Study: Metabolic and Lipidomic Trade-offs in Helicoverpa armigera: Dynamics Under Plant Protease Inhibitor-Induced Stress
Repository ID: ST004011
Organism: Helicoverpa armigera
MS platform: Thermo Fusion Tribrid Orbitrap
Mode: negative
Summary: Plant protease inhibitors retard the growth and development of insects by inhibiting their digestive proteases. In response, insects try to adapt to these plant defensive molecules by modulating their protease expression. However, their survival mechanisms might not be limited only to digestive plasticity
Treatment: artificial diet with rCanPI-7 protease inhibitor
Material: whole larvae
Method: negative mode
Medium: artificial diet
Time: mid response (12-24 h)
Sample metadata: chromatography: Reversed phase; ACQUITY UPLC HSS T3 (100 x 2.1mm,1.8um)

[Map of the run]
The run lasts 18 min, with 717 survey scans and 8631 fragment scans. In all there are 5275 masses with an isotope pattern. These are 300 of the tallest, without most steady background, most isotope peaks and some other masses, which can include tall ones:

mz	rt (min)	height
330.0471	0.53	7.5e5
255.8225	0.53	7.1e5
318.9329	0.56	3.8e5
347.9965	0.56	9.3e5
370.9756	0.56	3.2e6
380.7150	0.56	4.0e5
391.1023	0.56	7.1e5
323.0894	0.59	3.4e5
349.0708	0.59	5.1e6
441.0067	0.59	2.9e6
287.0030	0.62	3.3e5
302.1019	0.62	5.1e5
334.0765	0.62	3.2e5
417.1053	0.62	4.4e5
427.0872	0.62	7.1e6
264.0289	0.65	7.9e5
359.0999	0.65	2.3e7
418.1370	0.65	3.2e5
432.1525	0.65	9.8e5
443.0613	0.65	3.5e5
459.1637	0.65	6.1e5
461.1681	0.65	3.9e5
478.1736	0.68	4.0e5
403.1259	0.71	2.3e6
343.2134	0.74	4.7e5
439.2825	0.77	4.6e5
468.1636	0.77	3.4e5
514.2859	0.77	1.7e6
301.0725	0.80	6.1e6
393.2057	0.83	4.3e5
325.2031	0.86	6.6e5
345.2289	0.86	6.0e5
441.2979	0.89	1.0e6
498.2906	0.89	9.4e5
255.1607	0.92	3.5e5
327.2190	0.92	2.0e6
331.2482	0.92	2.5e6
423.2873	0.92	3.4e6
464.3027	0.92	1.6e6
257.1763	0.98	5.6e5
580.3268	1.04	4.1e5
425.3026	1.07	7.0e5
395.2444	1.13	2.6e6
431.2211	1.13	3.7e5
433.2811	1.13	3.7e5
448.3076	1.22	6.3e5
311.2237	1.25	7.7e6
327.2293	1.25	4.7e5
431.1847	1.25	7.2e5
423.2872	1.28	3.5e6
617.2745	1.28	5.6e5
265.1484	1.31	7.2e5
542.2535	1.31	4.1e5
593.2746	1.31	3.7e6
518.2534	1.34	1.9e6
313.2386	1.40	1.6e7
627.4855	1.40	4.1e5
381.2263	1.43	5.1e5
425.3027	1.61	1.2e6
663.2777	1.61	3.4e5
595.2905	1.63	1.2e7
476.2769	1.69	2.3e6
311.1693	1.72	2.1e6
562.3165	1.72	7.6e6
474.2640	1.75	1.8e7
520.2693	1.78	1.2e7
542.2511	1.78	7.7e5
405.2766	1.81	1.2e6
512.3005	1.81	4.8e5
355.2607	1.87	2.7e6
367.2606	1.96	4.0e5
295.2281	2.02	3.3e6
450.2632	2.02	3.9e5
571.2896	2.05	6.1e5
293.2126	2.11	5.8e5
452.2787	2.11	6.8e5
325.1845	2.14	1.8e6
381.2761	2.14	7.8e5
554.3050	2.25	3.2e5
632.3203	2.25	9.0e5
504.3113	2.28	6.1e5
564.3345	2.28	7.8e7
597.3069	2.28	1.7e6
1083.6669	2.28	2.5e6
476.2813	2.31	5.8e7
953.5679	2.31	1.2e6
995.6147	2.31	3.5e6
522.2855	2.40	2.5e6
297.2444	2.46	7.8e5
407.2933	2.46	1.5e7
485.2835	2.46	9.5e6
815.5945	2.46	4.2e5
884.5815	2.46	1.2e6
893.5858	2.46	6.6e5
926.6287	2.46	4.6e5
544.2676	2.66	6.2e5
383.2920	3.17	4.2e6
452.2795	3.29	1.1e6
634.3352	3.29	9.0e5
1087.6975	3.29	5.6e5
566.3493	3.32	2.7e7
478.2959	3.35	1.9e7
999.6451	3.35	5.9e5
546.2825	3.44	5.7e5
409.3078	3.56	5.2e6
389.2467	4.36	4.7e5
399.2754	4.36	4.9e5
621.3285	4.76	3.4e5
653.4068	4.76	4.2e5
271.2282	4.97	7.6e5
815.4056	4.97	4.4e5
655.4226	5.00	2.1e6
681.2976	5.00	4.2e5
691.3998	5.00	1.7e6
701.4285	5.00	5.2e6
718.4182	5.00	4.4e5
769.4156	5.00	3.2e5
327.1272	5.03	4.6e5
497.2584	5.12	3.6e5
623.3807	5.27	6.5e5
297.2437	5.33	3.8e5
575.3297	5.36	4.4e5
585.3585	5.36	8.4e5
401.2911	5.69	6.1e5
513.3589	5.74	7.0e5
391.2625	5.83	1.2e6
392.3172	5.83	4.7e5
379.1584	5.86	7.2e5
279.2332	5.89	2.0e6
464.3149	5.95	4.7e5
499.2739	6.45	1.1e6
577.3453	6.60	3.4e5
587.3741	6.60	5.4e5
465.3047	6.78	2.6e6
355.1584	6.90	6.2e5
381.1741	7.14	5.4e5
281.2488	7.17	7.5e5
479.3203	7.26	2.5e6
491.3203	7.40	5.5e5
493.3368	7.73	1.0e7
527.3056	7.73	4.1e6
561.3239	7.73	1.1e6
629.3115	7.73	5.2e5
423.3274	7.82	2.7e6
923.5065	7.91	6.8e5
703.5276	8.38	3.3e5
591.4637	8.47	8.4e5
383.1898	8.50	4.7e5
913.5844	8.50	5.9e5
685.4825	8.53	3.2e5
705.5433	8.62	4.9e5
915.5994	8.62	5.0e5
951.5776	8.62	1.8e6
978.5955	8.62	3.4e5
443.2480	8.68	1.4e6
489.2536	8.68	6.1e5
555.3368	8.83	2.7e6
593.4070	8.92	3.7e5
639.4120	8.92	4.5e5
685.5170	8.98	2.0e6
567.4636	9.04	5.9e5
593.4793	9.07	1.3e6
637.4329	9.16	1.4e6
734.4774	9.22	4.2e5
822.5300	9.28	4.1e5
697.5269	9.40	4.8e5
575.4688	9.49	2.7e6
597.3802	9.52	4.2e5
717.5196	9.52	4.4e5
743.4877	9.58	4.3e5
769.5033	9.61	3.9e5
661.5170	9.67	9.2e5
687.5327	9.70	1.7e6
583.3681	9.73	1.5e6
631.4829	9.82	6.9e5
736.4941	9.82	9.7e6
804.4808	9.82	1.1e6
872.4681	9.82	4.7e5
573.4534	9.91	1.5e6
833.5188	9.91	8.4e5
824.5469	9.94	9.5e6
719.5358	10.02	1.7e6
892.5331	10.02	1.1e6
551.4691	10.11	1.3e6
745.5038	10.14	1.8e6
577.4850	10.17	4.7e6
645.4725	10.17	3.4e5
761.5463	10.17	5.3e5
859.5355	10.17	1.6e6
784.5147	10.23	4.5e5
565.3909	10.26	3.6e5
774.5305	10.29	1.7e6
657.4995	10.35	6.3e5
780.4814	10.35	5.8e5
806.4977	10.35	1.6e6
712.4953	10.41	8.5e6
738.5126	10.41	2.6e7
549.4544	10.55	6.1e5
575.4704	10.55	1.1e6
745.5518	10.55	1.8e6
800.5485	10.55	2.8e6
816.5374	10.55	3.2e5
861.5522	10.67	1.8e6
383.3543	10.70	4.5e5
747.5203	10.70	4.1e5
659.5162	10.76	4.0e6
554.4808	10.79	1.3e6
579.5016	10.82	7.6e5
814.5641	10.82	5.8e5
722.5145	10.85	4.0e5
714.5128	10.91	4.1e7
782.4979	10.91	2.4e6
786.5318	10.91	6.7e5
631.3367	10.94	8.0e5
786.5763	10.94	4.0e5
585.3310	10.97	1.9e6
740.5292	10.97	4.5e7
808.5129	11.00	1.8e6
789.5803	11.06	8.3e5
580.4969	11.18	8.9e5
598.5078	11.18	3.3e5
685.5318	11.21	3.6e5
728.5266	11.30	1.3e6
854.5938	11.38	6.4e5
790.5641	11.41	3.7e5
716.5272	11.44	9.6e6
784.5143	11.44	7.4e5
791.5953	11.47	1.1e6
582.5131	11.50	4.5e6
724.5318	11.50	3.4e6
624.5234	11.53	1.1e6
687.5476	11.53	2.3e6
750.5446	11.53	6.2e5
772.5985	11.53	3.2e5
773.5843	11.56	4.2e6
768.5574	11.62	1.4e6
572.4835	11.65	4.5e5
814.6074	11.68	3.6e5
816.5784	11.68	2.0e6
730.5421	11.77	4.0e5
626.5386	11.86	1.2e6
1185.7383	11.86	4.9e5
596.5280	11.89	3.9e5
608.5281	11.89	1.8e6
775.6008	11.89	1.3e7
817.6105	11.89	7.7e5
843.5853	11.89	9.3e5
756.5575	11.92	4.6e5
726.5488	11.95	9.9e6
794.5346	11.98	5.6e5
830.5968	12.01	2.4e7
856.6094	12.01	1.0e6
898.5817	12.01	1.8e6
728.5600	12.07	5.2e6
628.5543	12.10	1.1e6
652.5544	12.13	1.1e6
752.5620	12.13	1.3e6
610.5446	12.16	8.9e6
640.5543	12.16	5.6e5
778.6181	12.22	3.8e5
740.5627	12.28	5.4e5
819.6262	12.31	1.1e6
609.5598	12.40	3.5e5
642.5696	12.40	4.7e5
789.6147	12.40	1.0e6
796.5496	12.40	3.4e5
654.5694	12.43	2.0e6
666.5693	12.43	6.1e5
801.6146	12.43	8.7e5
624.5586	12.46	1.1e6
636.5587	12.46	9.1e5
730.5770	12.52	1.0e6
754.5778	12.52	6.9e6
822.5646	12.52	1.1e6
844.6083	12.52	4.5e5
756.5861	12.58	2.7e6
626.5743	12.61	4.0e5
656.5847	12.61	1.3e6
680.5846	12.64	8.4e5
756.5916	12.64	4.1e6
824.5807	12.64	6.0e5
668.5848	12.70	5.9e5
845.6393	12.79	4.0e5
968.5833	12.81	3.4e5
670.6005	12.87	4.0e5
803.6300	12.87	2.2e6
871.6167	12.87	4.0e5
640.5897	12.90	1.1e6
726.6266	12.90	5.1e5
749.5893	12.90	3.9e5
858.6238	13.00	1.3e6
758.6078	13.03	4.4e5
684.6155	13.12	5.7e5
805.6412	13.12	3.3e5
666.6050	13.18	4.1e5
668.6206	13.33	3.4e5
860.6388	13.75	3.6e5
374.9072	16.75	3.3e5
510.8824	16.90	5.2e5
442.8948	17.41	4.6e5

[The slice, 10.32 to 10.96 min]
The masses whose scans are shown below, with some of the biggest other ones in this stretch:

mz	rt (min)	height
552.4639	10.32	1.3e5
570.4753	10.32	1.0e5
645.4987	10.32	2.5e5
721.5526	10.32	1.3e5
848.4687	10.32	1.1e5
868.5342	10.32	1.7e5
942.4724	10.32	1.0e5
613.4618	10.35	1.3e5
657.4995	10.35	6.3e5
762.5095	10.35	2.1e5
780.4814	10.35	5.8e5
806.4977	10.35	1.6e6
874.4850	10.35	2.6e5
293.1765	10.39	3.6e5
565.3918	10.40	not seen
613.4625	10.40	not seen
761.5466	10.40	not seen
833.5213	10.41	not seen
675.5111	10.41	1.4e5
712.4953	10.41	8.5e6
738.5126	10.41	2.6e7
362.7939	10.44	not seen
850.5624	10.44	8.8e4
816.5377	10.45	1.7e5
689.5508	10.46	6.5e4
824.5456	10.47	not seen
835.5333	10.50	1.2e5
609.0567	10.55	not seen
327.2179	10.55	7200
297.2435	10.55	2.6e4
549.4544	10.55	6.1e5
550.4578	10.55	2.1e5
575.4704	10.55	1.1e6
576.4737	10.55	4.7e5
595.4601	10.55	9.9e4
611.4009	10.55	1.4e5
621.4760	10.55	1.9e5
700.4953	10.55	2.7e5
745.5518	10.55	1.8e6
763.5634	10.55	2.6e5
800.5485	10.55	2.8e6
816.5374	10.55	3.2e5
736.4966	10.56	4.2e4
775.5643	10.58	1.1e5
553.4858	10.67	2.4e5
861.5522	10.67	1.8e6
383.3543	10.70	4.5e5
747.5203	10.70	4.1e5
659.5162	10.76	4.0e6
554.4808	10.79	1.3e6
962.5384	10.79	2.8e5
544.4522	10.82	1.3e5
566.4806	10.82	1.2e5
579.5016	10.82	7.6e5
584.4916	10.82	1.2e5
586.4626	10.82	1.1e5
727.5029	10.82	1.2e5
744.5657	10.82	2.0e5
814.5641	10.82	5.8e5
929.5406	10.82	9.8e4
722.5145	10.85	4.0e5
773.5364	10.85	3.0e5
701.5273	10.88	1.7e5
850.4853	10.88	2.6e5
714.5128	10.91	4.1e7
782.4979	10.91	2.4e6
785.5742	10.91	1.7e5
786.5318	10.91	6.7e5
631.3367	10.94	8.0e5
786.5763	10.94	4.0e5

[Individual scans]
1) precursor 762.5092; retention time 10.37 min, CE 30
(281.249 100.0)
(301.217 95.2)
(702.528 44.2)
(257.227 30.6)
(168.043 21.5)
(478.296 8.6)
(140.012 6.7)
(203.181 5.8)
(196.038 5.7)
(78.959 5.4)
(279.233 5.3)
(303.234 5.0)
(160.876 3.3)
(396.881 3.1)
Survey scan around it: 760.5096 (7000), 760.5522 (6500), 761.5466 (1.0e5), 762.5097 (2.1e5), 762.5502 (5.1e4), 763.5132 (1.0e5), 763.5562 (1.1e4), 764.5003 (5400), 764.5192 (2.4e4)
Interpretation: The fragments point to phosphatidylethanolamine: PE 18:1_20:5, C43H74NO8P, [M-H]-.
Assigned peaks:
- 78.959 O3P-
- 140.012 C2H7NO4P-
- 168.043 C4H11NO4P-
- 196.038 C5H11NO5P-
- 203.181 C15H23-
- 257.227 C19H29-
- 279.233 C18H31O2-
- 281.249 C18H33O2-
- 301.217 C20H29O2-
- 303.234 C20H31O2-
- 478.296 C23H45NO7P-

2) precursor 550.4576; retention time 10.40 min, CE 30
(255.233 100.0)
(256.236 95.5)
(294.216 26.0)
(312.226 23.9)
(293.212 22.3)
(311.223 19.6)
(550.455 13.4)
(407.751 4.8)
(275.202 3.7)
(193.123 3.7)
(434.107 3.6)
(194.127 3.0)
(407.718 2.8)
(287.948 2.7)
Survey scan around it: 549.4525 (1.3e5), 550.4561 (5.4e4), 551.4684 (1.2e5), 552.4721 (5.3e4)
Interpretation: Composition C34H61O5-; not identified further. What was isolated is the M+1 isotope of that ion.

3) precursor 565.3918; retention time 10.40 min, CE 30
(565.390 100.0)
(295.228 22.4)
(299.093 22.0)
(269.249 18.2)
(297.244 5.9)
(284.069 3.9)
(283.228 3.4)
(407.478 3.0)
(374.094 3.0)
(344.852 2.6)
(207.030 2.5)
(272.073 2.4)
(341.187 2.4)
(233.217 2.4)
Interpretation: Likely formula C36H54O5 ([M-H]-, ion C36H53O5-). This scan alone may not settle the call.
Assigned peaks:
- 207.030 C10H7O5-
- 269.249 C17H33O2-
- 283.228 C17H31O3-
- 284.069 C16H12O5-•
- 295.228 C18H31O3-
- 297.244 C18H33O3-
- 299.093 C17H15O5-
- 565.390 C36H53O5- precursor

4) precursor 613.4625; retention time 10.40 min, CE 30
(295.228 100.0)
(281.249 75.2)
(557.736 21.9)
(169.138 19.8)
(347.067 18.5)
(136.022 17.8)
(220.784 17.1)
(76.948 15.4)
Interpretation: Likely formula C36H66O5 ([M+Cl]-, ion C36H66ClO5-). Another ion of the same compound would help confirm this.
Assigned peaks:
- 281.249 C18H33O2-
- 295.228 C18H31O3-

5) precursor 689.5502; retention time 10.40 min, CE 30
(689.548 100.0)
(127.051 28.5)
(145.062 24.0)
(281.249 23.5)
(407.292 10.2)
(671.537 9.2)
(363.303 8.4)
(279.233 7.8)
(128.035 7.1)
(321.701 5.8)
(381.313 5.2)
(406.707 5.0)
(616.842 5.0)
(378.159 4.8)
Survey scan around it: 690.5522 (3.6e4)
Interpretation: Likely formula C41H74N2O6 ([M-H]-, ion C41H73N2O6-).
Candidates for C41H74N2O6 [M-H]-, with the chance of each:
- CCCCCCCCC=CCCCCCCCC(=O)OCCCCCCCCC=CCCCCCCCC(=O)NC(CCC(N)=O)C(=O)O (in silico), p=0.07
- CCCCCCCCC=CCCCCCCCC(=O)OC(CC=CCCCCCCCC(=O)NC(CCC(N)=O)C(=O)O)CCCCCC (in silico), p=0.07
- CCCCCCCCC=CCCCCCCCC(=O)OC(C)CCCCCCC=CCCCCCCCC(=O)NC(CCC(N)=O)C(=O)O (in silico), p=0.05
- other, p=0.81
Assigned peaks:
- 127.051 C5H7N2O2-
- 128.035 C5H6NO3-
- 145.062 C5H9N2O3-
- 279.233 C18H31O2-
- 281.249 C18H33O2-
- 363.303 C22H39N2O2-
- 381.313 C22H41N2O3-
- 407.292 C23H39N2O4-
- 671.537 C41H71N2O5- (loss of H2O)
- 689.548 C41H73N2O6- precursor

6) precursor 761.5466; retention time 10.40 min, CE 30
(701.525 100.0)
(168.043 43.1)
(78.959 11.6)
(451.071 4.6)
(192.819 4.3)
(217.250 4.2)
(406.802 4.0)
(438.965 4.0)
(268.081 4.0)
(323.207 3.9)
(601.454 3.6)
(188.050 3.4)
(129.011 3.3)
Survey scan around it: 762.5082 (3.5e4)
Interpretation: Likely formula C39H77N2O7P ([M+HCOO]-, ion C40H78N2O9P-).
Assigned peaks:
- 78.959 O3P-
- 168.043 C4H11NO4P-
- 701.525 C38H74N2O7P- (loss of C2H4O2)

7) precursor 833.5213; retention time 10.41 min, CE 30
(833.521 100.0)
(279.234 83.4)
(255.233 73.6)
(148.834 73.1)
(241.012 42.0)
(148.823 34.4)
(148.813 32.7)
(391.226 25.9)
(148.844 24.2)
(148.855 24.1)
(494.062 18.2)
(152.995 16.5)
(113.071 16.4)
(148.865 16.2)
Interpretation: Fragments are those of a phosphatidylinositol. Mass fits PI 16:0_18:2, C43H79O13P, as [M-H]-. Double-bond positions are not determined.
Assigned peaks:
- 152.995 C3H6O5P-
- 241.012 C6H10O8P-
- 255.233 C16H31O2-
- 279.234 C18H31O2-
- 391.226 C19H36O6P-
- 833.521 C43H78O13P- precursor

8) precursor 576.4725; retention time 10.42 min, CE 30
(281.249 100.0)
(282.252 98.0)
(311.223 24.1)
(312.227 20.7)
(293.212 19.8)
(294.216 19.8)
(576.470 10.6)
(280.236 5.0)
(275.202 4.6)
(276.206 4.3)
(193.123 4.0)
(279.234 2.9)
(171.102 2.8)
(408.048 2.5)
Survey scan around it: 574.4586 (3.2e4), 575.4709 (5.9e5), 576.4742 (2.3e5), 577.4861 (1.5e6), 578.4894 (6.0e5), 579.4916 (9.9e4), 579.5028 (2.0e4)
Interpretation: Likely formula C36H64O5 ([M-H]-, ion C36H63O5-). What was isolated is the M+1 isotope of that ion.

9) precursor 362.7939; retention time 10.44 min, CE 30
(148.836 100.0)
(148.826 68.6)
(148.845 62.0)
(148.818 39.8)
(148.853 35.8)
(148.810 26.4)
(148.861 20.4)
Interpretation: Likely inorganic or metal-containing ion.

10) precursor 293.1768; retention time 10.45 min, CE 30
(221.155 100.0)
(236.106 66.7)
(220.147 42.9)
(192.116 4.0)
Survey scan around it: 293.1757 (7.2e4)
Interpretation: Candidate ion formulas, none certain: C17H25O4-, score 0.86. The first would be C15H22O2 as [M+CH3COO]-. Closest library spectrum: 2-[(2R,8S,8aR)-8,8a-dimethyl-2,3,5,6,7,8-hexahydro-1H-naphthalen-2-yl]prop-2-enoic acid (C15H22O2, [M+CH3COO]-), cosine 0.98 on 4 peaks; too weak to name it.

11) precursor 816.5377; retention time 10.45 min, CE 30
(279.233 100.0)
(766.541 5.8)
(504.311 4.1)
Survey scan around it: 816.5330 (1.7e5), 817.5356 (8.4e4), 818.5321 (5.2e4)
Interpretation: Tentative composition C44H80ClNO8P-.
Assigned peaks:
- 279.233 C18H31O2-

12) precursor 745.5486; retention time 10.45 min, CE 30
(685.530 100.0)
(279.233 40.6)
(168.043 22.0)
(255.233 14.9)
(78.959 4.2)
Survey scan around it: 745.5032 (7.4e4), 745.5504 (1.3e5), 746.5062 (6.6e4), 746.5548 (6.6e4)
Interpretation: SM 34:2;O2, C39H77N2O6P, [M+HCOO]-; sphingomyelin by its class-specific fragments.
Assigned peaks:
- 78.959 O3P-
- 168.043 C4H11NO4P-
- 255.233 C16H31O2-
- 279.233 C18H31O2-
- 685.530 C38H74N2O6P- (loss of C2H4O2)

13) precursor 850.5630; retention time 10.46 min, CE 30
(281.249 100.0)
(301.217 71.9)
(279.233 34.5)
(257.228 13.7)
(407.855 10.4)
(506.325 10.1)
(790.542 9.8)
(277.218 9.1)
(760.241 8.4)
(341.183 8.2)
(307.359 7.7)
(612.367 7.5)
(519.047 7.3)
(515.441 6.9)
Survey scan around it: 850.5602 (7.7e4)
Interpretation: Level 3: PC 18:1_20:5 | C46H80NO8P | [M+HCOO]-.
Assigned peaks:
- 257.228 C19H29-
- 277.218 C18H29O2-
- 279.233 C18H31O2-
- 281.249 C18H33O2-
- 301.217 C20H29O2-
- 506.325 C25H49NO7P-
- 612.367 C32H55NO8P-
- 790.542 C45H77NO8P- (loss of C2H4O2)

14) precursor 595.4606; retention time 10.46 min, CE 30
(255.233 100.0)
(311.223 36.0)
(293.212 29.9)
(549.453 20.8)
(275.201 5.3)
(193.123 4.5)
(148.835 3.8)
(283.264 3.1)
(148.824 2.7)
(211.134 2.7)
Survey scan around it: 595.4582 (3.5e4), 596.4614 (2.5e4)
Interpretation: Tentative composition C35H63O7-.
Assigned peaks:
- 193.123 C12H17O2-
- 255.233 C16H31O2-
- 275.201 C18H27O2-
- 293.212 C18H29O3-
- 311.223 C18H31O4-
- 549.453 C34H61O5- (loss of CH2O2)

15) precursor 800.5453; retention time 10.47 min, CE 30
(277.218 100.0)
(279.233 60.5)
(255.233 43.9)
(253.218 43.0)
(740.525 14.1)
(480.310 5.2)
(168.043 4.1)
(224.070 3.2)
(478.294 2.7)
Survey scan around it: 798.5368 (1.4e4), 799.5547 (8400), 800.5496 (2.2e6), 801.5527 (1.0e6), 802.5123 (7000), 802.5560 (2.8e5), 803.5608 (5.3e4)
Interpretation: Lipid: PC 34:3 (C42H78NO8P, [M+HCOO]-).
Assigned peaks:
- 168.043 C4H11NO4P-
- 253.218 C16H29O2-
- 255.233 C16H31O2-
- 277.218 C18H29O2-
- 279.233 C18H31O2-
- 480.310 C23H47NO7P-
- 740.525 C41H75NO8P- (loss of C2H4O2)

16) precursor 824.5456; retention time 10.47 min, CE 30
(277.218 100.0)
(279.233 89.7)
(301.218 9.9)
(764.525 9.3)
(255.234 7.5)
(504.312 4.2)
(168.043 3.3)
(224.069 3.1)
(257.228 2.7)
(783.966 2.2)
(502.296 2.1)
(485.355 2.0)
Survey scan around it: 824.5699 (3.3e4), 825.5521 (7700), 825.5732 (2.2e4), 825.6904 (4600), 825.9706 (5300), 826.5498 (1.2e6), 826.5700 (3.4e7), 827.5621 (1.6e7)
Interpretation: PC 18:2_18:3, C44H78NO8P, [M+HCOO]-; phosphatidylcholine by its class-specific fragments. Double-bond positions are not determined.
Assigned peaks:
- 255.234 C16H31O2-
- 277.218 C18H29O2-
- 279.233 C18H31O2-
- 301.218 C20H29O2-
- 504.312 C25H47NO7P-
- 764.525 C43H75NO8P- (loss of C2H4O2)

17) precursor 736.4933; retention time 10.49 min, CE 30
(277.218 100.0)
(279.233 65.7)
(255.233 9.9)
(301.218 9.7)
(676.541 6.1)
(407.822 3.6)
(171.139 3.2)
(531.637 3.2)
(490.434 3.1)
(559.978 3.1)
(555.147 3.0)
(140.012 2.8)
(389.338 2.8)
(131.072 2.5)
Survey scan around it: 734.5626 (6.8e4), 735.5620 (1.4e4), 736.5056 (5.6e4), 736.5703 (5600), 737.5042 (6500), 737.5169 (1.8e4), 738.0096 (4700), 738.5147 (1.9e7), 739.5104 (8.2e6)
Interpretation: [M-H]- of PE 18:2_18:3, C41H72NO8P (rule-based lipid annotation). Chain lengths come from the fragments; sn-positions and double-bond positions are open.
Assigned peaks:
- 255.233 C16H31O2-
- 277.218 C18H29O2-
- 279.233 C18H31O2-
- 301.218 C20H29O2-

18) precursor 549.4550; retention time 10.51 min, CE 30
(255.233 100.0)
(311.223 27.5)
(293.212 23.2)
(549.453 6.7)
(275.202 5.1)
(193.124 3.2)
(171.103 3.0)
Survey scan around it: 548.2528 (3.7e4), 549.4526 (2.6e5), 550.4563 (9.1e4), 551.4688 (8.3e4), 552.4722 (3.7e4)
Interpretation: Composition C34H61O5-; not identified further.
Assigned peaks:
- 255.233 C16H31O2-
- 275.202 C18H27O2-
- 293.212 C18H29O3-
- 311.223 C18H31O4-
- 549.453 C34H61O5- precursor

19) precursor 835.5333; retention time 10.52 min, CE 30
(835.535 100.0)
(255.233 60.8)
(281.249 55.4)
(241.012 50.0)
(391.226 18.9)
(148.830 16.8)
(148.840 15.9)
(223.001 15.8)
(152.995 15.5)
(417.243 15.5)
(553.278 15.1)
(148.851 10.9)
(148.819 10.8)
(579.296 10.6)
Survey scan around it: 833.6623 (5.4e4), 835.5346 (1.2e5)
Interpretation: Lipid: PI 16:0_18:1 (C43H81O13P, [M-H]-).
Assigned peaks:
- 152.995 C3H6O5P-
- 223.001 C6H8O7P-
- 241.012 C6H10O8P-
- 255.233 C16H31O2-
- 281.249 C18H33O2-
- 391.226 C19H36O6P-
- 553.278 C25H46O11P-
- 579.296 C27H48O11P-
- 835.535 C43H80O13P- precursor

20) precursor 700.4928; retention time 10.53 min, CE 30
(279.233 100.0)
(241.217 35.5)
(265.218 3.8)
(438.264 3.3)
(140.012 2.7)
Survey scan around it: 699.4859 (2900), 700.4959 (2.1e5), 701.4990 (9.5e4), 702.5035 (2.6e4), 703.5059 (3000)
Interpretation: Level 3: PE 15:0_18:2 | C38H72NO8P | [M-H]-. Chain lengths come from the fragments; sn-positions and double-bond positions are open.
Assigned peaks:
- 241.217 C15H29O2-
- 279.233 C18H31O2-

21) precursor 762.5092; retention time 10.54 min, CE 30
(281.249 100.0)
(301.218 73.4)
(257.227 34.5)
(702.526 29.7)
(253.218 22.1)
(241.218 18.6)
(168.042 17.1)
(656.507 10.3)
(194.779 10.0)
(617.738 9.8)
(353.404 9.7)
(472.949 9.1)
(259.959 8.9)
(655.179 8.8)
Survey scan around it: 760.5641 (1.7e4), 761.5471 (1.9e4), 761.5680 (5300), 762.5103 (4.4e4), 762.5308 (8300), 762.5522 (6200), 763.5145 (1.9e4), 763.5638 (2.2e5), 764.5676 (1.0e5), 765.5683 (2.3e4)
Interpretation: Composition C43H73NO8P-; not identified further. Class: Glycerophospholipids.
Assigned peaks:
- 168.042 C4H11NO4P-
- 241.218 C15H29O2-
- 253.218 C16H29O2-
- 257.227 C19H29-
- 281.249 C18H33O2-
- 301.218 C20H29O2-

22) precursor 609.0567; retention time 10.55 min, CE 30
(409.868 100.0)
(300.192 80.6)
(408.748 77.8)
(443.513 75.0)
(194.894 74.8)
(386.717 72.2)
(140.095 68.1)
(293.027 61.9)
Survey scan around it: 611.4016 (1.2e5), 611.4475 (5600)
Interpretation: Likely inorganic or metal-containing ion.

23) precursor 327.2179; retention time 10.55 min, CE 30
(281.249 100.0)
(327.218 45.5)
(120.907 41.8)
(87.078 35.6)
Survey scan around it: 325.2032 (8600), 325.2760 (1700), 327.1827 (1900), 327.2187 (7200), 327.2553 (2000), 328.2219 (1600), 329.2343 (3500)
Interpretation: Tentative composition C18H31O5-. Another ion of the same compound would help confirm this. Much of the strong signal is not assigned to this ion.

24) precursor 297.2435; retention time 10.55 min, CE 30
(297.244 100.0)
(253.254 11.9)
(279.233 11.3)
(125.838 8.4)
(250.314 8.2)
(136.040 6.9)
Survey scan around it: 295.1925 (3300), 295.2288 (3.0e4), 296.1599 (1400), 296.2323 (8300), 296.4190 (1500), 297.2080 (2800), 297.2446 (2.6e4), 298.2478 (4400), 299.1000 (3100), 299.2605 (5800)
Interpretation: Composition C18H33O3-; not identified further.

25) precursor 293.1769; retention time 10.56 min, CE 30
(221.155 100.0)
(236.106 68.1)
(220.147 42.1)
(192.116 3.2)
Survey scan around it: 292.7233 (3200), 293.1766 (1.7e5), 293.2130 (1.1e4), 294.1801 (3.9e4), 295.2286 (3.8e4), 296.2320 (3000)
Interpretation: Precursor ion composition C17H25O4-; no structure assigned.
Assigned peaks:
- 220.147 C14H20O2-•
- 221.155 C14H21O2- (loss of C3H4O2)
- 236.106 C13H16O4-•

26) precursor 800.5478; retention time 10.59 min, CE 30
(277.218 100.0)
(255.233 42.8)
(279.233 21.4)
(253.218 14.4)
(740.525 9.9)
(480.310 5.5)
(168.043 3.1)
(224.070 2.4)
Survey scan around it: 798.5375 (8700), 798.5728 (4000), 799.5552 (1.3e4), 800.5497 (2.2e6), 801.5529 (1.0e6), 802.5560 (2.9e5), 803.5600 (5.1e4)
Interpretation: Level 3: PC 34:3 | C42H78NO8P | [M+HCOO]-.
Assigned peaks:
- 253.218 C16H29O2-
- 255.233 C16H31O2-
- 277.218 C18H29O2-
- 279.233 C18H31O2-
- 480.310 C23H47NO7P-
- 740.525 C41H75NO8P- (loss of C2H4O2)

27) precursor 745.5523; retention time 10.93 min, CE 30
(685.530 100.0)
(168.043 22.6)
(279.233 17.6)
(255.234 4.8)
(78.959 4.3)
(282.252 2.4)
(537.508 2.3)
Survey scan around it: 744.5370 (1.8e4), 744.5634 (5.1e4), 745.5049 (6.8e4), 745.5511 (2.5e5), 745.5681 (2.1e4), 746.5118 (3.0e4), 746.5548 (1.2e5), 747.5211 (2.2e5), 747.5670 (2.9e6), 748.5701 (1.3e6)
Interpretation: Lipid: SM 34:2;O2 (C39H77N2O6P, [M+HCOO]-).
Assigned peaks:
- 78.959 O3P-
- 168.043 C4H11NO4P-
- 255.234 C16H31O2-
- 279.233 C18H31O2-
- 685.530 C38H74N2O6P- (loss of C2H4O2)

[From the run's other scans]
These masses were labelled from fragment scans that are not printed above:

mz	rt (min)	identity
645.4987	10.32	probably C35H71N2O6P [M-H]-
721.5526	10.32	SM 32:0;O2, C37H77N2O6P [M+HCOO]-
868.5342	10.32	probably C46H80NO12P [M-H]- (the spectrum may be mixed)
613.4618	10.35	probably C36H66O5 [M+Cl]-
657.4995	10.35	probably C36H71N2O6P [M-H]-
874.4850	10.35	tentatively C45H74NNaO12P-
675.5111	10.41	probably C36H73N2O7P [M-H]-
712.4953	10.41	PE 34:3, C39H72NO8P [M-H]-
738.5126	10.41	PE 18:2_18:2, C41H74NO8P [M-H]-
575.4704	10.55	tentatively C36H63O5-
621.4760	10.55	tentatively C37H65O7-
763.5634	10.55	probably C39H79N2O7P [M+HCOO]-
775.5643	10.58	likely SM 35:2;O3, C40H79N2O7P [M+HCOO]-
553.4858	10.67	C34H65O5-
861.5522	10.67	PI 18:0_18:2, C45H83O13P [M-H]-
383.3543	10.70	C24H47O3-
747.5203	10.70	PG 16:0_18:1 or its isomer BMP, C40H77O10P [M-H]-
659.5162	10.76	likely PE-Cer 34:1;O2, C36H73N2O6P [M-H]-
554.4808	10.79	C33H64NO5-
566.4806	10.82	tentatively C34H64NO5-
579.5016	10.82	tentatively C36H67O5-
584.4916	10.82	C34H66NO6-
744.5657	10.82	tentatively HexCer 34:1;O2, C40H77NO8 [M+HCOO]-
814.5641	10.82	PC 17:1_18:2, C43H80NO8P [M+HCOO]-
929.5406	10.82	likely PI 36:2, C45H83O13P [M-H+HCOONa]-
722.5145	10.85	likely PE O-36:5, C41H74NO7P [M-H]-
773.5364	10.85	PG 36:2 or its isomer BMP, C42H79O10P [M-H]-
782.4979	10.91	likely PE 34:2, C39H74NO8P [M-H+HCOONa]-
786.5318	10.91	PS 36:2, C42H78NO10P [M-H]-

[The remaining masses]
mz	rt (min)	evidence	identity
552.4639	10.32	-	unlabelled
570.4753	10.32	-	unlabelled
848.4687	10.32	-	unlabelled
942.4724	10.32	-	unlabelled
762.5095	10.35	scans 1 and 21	PE 18:1_20:5, C43H74NO8P [M-H]-
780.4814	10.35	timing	probably [M-H+HCOONa]- of the molecule that gives 712.4953 (PE 34:3)
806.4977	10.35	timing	probably [M-H+HCOONa]- of the molecule that gives 738.5126 (PE 18:2_18:2)
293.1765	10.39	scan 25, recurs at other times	C17H25O4- (perhaps background, or a peak's tail)
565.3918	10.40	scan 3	probably C36H54O5 [M-H]- (not in the survey scan, so doubtful)
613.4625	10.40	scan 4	probably C36H66O5 [M+Cl]- (not in the survey scan, so doubtful)
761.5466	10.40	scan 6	probably C39H77N2O7P [M+HCOO]- (not in the survey scan, so doubtful)
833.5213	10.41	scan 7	PI 16:0_18:2, C43H79O13P [M-H]- (not in the survey scan, so doubtful)
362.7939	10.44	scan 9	probably an inorganic or metal-containing ion (not in the survey scan, so doubtful)
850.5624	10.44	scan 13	PC 18:1_20:5, C46H80NO8P [M+HCOO]-
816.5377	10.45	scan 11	tentatively C44H80ClNO8P-
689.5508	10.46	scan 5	probably C41H74N2O6 [M-H]-
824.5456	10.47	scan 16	PC 18:2_18:3, C44H78NO8P [M+HCOO]- (not in the survey scan, so doubtful)
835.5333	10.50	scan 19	PI 16:0_18:1, C43H81O13P [M-H]-
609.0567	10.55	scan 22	probably an inorganic or metal-containing ion (not in the survey scan, so doubtful)
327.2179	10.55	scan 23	tentatively C18H31O5- (the spectrum may be mixed)
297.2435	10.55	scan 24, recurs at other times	probably C18H33O3- (perhaps background, or a peak's tail)
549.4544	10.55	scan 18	C34H61O5-
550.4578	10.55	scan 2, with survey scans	probably an isotope peak of 549.4544
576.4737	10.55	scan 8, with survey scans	probably an isotope peak of 575.4704
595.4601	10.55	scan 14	tentatively C35H63O7-
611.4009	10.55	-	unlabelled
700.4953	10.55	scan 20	PE 15:0_18:2, C38H72NO8P [M-H]-
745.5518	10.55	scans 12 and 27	SM 34:2;O2, C39H77N2O6P [M+HCOO]-
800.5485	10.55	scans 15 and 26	PC 34:3, C42H78NO8P [M+HCOO]-
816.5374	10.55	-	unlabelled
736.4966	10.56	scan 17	PE 18:2_18:3, C41H72NO8P [M-H]-
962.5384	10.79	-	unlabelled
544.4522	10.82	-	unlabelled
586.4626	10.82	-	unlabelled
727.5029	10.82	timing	probably [M-H+HCOONa]- of the molecule that gives 659.5162 (likely PE-Cer 34:1;O2)
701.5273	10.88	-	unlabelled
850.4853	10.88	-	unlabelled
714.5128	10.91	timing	probably [M-H]- of the molecule that gives 782.4979 (likely PE 34:2)
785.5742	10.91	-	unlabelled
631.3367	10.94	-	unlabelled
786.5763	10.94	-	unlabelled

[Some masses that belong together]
- At 10.41 min, 2 masses probably come from one molecule, PE 18:2_18:2 (C41H74NO8P): 738.5126 [M-H]- and 806.4977 [M-H+HCOONa]-.
- At 10.41 min, 2 masses probably come from one molecule, PE 34:3 (C39H72NO8P): 712.4953 [M-H]- and 780.4814 [M-H+HCOONa]-.
- At 10.76 min, 2 masses probably come from one molecule, likely PE-Cer 34:1;O2 (C36H73N2O6P): 659.5162 [M-H]- and 727.5029 [M-H+HCOONa]-.
- At 10.91 min, 2 masses probably come from one molecule, likely PE 34:2 (C39H74NO8P): 782.4979 [M-H+HCOONa]- and 714.5128 [M-H]-.